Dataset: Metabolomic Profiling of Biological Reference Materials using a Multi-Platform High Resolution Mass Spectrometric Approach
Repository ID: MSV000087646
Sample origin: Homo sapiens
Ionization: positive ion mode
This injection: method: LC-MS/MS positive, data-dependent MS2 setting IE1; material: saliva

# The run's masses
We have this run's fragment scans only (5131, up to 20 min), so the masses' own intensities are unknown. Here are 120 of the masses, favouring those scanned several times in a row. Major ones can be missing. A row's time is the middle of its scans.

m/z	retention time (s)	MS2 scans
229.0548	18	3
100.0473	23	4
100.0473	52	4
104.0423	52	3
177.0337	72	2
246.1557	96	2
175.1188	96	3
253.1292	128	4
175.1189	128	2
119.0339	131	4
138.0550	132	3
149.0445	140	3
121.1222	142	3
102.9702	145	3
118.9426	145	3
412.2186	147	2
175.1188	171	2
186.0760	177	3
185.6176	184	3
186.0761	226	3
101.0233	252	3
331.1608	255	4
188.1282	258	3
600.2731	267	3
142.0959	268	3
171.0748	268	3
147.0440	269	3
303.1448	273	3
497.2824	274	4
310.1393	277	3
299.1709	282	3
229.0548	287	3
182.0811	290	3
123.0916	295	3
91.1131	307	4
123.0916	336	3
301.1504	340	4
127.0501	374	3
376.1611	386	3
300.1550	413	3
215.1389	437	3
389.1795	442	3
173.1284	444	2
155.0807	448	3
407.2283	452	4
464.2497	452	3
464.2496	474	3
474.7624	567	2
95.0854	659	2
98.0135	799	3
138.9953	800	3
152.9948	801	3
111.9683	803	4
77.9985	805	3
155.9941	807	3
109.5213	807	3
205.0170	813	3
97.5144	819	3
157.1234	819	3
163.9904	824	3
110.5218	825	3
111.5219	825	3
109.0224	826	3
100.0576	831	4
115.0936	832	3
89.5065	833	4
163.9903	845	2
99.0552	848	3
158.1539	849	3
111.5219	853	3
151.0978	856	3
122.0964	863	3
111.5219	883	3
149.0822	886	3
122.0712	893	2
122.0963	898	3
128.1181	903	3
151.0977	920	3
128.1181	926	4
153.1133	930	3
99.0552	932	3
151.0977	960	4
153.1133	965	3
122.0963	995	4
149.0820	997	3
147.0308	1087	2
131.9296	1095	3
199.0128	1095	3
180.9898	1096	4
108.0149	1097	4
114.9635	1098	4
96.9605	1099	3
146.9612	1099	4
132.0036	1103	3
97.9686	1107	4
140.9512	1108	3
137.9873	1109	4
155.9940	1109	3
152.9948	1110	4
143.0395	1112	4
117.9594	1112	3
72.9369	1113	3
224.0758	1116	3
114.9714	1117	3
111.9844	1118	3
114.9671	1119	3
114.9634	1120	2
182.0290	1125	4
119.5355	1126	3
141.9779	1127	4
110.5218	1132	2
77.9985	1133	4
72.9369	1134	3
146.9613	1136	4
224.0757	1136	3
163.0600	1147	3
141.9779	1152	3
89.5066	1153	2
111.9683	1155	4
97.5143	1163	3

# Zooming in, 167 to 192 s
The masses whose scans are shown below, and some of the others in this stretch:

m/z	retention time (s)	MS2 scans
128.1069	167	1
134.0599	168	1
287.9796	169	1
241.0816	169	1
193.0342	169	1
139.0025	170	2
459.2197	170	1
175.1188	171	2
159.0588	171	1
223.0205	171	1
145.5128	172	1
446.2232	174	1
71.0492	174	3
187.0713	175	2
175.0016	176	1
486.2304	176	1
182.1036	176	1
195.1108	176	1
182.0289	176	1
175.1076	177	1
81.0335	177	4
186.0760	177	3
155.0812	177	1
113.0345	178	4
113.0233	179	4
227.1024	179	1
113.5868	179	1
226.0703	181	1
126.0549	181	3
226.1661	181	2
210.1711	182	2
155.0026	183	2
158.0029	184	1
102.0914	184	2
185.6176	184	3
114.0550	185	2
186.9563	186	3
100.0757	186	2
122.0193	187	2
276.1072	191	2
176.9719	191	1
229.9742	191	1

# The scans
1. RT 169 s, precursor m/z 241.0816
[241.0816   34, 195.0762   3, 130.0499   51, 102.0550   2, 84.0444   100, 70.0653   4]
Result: Ion formula C10H13N2O5+; adduct and structure open. Class: Carboxylic acids and derivatives.
Possible structures for C10H14N2O6 [M+H-H2O]+ (probability): PyroGlu-Glu, O=C(O)CCC(NC(=O)C1CCC(=O)N1)C(=O)O (0.21); O=C(O)CCC1N=C(O)C(CCC(=O)O)N=C1O (0.04); NC(CCC(=O)O)C(=O)N1C(=O)CCC1C(=O)O (in silico) (0.03); not listed (0.72)
Peak formulas, by exact mass: 241.0816 C10H13N2O5+ precursor; 130.0499 C5H8NO3+; 84.0444 C4H6NO+

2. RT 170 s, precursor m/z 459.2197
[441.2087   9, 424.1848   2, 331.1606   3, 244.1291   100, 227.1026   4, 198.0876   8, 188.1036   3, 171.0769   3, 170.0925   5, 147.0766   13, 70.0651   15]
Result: Likely formula C18H30N6O8 ([M+H]+, ion C18H31N6O8+). Class: Polypeptides.
Possible structures for C18H30N6O8 [M+H]+ (probability): NC(=O)CCC(N)C(=O)NC(CO)C(=O)N1CCCC1C(=O)NC(CCC(N)=O)C(=O)O (in silico) (0.14); not listed (0.86)
Peak formulas, by exact mass: 441.2087 C18H29N6O7+ (H2O lost); 244.1291 C10H18N3O4+; 198.0876 C8H12N3O3+; 170.0925 C7H12N3O2+; 147.0766 C5H11N2O3+; 70.0651 C4H8N+

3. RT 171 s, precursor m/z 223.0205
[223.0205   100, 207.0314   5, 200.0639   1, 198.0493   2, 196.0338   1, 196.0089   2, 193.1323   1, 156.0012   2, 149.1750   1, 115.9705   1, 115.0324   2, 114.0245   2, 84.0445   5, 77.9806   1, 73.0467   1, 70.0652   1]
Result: Losses from the precursor: HCN to 196.0089.

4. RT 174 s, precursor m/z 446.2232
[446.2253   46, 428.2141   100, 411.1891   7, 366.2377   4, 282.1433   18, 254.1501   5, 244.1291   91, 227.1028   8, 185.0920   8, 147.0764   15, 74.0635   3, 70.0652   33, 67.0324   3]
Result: Losses from the precursor: H2O to 428.2141. By mass alone: 147.0764 C5H11N2O3+, 70.0652 C4H8N+.

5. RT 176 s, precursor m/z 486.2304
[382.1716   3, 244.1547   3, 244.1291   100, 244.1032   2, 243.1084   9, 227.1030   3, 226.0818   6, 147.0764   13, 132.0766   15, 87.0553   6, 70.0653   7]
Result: Ion formula C19H32N7O8+; adduct and structure open. Class: Polypeptides.
Peak formulas, by exact mass: 244.1291 C10H18N3O4+; 243.1084 C9H15N4O4+; 226.0818 C9H12N3O4+; 147.0764 C5H11N2O3+; 132.0766 C4H10N3O2+; 87.0553 C3H7N2O+; 70.0653 C4H8N+

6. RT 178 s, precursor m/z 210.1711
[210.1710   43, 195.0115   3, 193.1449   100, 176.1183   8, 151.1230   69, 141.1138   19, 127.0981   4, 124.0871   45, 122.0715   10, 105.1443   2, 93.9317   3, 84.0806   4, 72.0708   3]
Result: Likely formula C10H19N5 ([M+H]+, ion C10H20N5+).
Peak formulas, by exact mass: 210.1710 C10H20N5+ precursor; 193.1449 C10H17N4+ (NH3 lost); 151.1230 C9H15N2+ (CH5N3 lost); 141.1138 C6H13N4+ (C4H7N lost); 127.0981 C5H11N4+ (C5H9N lost); 124.0871 C6H10N3+ (C4H10N2 lost); 122.0715 C6H8N3+ (C4H12N2 lost); 84.0806 C5H10N+

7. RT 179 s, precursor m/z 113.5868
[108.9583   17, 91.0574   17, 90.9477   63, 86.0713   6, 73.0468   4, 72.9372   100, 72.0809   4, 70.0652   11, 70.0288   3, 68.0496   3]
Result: No confident match or formula.

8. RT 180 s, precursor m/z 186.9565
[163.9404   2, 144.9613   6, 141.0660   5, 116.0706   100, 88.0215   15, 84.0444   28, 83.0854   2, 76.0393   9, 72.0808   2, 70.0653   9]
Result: Likely inorganic or metal-containing ion. This scan alone may not settle the call.

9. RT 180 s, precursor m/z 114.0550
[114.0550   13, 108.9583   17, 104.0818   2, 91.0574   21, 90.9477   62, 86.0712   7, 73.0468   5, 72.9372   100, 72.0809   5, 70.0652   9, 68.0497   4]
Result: Ion formula C5H8NO2+; adduct and structure open. This scan alone may not settle the call. Much of the strong signal is not assigned to this ion.

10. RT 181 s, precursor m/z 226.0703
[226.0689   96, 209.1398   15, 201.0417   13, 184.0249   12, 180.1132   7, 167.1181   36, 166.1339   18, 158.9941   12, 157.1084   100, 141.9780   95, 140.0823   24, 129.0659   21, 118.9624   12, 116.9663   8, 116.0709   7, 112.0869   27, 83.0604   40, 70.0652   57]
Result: Best ion formula, uncertain: C10H12NO5+. This scan alone may not settle the call.

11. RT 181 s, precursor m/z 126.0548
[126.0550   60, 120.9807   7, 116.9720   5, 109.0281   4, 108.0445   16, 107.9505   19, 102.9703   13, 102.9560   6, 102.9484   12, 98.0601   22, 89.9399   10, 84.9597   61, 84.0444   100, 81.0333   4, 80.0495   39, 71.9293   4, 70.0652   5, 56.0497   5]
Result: Ion formula C6H8NO2+; adduct and structure open.
Peak formulas, by exact mass: 126.0550 C6H8NO2+ precursor; 108.0445 C6H6NO+ (H2O lost); 98.0601 C5H8NO+ (CO lost); 84.0444 C4H6NO+ (C2H2O lost); 81.0333 C5H5O+ (CH3NO lost); 80.0495 C5H6N+ (CH2O2 lost); 70.0652 C4H8N+ (C2O2 lost); 56.0497 C3H6N+ (C3H2O2 lost)

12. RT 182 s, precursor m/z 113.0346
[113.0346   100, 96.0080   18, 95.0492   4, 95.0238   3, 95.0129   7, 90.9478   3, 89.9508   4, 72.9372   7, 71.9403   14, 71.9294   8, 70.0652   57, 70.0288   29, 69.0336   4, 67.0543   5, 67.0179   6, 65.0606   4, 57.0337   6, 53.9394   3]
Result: Likely formula C4H4N2O2 ([M+H]+, ion C4H5N2O2+).

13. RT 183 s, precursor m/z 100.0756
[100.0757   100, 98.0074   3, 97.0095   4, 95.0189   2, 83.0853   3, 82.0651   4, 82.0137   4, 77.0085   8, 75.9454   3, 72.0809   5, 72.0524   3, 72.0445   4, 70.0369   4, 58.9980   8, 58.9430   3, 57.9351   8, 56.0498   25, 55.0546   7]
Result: Ion formula C5H10NO+; adduct and structure open.

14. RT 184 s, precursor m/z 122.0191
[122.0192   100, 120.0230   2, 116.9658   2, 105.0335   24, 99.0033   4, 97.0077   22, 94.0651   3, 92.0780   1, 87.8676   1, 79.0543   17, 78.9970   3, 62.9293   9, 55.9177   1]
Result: No confident match or formula.

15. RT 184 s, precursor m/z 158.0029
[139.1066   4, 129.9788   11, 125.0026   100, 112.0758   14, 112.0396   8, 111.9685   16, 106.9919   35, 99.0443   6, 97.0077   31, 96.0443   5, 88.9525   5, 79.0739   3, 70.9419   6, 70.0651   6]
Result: Unassigned.

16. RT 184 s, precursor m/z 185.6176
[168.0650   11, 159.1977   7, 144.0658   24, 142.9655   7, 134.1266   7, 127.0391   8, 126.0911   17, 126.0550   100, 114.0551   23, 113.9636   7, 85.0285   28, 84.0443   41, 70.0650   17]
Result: Unassigned.

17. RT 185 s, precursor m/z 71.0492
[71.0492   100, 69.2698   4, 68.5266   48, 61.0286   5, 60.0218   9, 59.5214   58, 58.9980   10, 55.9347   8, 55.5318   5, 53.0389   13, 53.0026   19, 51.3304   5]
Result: Best ion formula, uncertain: C4H7O+.

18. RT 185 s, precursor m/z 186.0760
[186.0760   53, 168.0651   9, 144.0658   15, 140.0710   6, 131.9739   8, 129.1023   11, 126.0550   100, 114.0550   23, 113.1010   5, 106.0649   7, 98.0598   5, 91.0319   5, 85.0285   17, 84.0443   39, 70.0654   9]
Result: Ion formula C8H12NO4+; adduct and structure open.
Possible structures for C8H13NO5 [M+H-H2O]+ (probability): CC1=NC2C(O1)OC(CO)C(O)C2O (0.11); 2-Acetamidoglucal, CC(=O)NC1=COC(CO)C(O)C1O (0.04); CC(=O)NC1C2OCC(O2)C(O)C1O (0.04); not listed (0.81)
Peak formulas, by exact mass: 186.0760 C8H12NO4+ precursor; 168.0651 C8H10NO3+ (H2O lost); 144.0658 C6H10NO3+ (C2H2O lost); 140.0710 C7H10NO2+ (CH2O2 lost); 126.0550 C6H8NO2+ (C2H4O2 lost); 114.0550 C5H8NO2+ (C3H4O2 lost); 106.0649 C7H8N+ (CH4O4 lost); 98.0598 C5H8NO+ (C3H4O3 lost); 85.0285 C4H5O2+; 84.0443 C4H6NO+; 70.0654 C4H8N+

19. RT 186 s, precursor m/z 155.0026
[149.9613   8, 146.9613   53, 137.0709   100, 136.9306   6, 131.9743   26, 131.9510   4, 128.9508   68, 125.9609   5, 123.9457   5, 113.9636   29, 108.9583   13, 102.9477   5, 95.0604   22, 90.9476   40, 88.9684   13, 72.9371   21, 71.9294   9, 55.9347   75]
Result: Likely inorganic or metal-containing ion.

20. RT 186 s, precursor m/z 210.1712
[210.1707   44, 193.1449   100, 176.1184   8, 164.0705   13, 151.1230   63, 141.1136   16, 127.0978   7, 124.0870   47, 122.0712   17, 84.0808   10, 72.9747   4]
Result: Likely formula C10H19N5 ([M+H]+, ion C10H20N5+).
Peak formulas, by exact mass: 210.1707 C10H20N5+ precursor; 193.1449 C10H17N4+ (NH3 lost); 151.1230 C9H15N2+ (CH5N3 lost); 141.1136 C6H13N4+ (C4H7N lost); 127.0978 C5H11N4+ (C5H9N lost); 124.0870 C6H10N3+ (C4H10N2 lost); 122.0712 C6H8N3+ (C4H12N2 lost); 84.0808 C5H10N+

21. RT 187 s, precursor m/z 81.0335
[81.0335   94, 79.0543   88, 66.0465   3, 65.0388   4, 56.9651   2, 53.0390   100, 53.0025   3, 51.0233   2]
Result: Ion formula C5H5O+; adduct and structure open.
Peak formulas, by exact mass: 81.0335 C5H5O+ precursor; 53.0390 C4H5+ (CO lost)

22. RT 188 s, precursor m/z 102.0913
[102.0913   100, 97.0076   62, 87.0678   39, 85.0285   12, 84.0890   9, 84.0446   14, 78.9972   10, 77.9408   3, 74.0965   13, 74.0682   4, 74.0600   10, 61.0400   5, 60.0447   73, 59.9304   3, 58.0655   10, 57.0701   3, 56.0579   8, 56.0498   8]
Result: Ion formula C5H12NO+; adduct and structure open.
Peak formulas, by exact mass: 102.0913 C5H12NO+ precursor; 74.0965 C4H12N+ (CO lost); 74.0600 C3H8NO+ (C2H4 lost); 60.0447 C2H6NO+ (C3H6 lost); 58.0655 C3H8N+ (C2H4O lost); 56.0498 C3H6N+ (C2H6O lost)

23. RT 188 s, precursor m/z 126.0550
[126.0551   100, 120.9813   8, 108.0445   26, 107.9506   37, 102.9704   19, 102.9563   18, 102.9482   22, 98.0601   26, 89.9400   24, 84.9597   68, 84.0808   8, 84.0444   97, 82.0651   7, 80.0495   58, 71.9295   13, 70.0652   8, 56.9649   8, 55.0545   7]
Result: Ion formula C6H8NO2+; adduct and structure open.
Peak formulas, by exact mass: 126.0551 C6H8NO2+ precursor; 108.0445 C6H6NO+ (H2O lost); 98.0601 C5H8NO+ (CO lost); 84.0444 C4H6NO+ (C2H2O lost); 82.0651 C5H8N+ (CO2 lost); 80.0495 C5H6N+ (CH2O2 lost); 70.0652 C4H8N+ (C2O2 lost); 55.0545 C4H7+ (C2HNO2 lost)

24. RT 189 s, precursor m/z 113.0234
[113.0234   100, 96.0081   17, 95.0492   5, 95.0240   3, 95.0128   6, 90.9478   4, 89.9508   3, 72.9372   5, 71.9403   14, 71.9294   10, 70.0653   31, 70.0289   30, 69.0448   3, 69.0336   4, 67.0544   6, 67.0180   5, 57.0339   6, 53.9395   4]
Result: Losses from the precursor: H2O to 95.0128, CO2 to 69.0336, CH2O2 to 67.0180. By mass alone: 95.0128 C5H3O2+, 69.0336 C4H5O+, 67.0180 C4H3O+, 57.0339 C3H5O+.

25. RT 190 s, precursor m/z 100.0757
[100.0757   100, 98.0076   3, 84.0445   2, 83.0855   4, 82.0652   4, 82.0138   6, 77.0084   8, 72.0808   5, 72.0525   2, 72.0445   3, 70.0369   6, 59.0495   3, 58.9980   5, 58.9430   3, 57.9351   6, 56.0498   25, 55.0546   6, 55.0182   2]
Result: Ion formula C5H10NO+; adduct and structure open.
Peak formulas, by exact mass: 100.0757 C5H10NO+ precursor; 84.0445 C4H6NO+ (CH4 lost); 82.0652 C5H8N+ (H2O lost); 72.0808 C4H10N+ (CO lost); 72.0445 C3H6NO+ (C2H4 lost); 59.0495 C3H7O+ (C2H3N lost); 56.0498 C3H6N+ (C2H4O lost); 55.0546 C4H7+ (CH3NO lost); 55.0182 C3H3O+ (C2H7N lost)

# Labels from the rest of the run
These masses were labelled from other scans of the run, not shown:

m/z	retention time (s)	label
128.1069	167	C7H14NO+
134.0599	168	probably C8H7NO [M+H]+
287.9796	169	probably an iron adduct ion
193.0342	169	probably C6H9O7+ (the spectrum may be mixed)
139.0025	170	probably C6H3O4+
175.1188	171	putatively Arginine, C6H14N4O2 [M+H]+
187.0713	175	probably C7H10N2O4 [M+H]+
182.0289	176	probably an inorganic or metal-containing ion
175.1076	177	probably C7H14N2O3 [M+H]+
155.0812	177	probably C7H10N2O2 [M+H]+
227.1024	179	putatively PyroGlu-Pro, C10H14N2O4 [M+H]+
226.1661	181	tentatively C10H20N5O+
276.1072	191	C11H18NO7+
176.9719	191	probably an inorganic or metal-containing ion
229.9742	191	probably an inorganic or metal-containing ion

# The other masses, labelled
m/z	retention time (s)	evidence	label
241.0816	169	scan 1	C10H13N2O5+
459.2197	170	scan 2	probably C18H30N6O8 [M+H]+
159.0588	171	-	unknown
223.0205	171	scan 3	unknown
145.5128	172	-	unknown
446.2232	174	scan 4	unknown
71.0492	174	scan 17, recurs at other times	tentatively C4H7O+ (perhaps background, or a peak's tail)
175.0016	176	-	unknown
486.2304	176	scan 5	C19H32N7O8+
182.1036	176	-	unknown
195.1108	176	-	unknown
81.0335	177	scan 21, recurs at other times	C5H5O+ (perhaps background, or a peak's tail)
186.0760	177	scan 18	C8H12NO4+
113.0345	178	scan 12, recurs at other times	probably C4H4N2O2 [M+H]+ (perhaps background, or a peak's tail)
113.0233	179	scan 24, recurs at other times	unknown (perhaps background, or a peak's tail)
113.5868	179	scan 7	unknown
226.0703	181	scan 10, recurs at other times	tentatively C10H12NO5+ (perhaps background, or a peak's tail)
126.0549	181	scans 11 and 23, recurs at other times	C6H8NO2+ (perhaps background, or a peak's tail)
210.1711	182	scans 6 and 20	probably C10H19N5 [M+H]+
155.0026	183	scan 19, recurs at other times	probably an inorganic or metal-containing ion (perhaps background, or a peak's tail)
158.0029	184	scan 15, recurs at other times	unknown (perhaps background, or a peak's tail)
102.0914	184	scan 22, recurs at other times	C5H12NO+ (perhaps background, or a peak's tail)
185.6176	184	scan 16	unknown
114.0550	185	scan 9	probably C5H8NO2+ (the spectrum may be mixed)
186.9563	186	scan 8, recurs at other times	probably an inorganic or metal-containing ion (perhaps background, or a peak's tail)
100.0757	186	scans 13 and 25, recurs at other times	probably C5H10NO+ (perhaps background, or a peak's tail)
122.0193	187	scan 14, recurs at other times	unknown (perhaps background, or a peak's tail)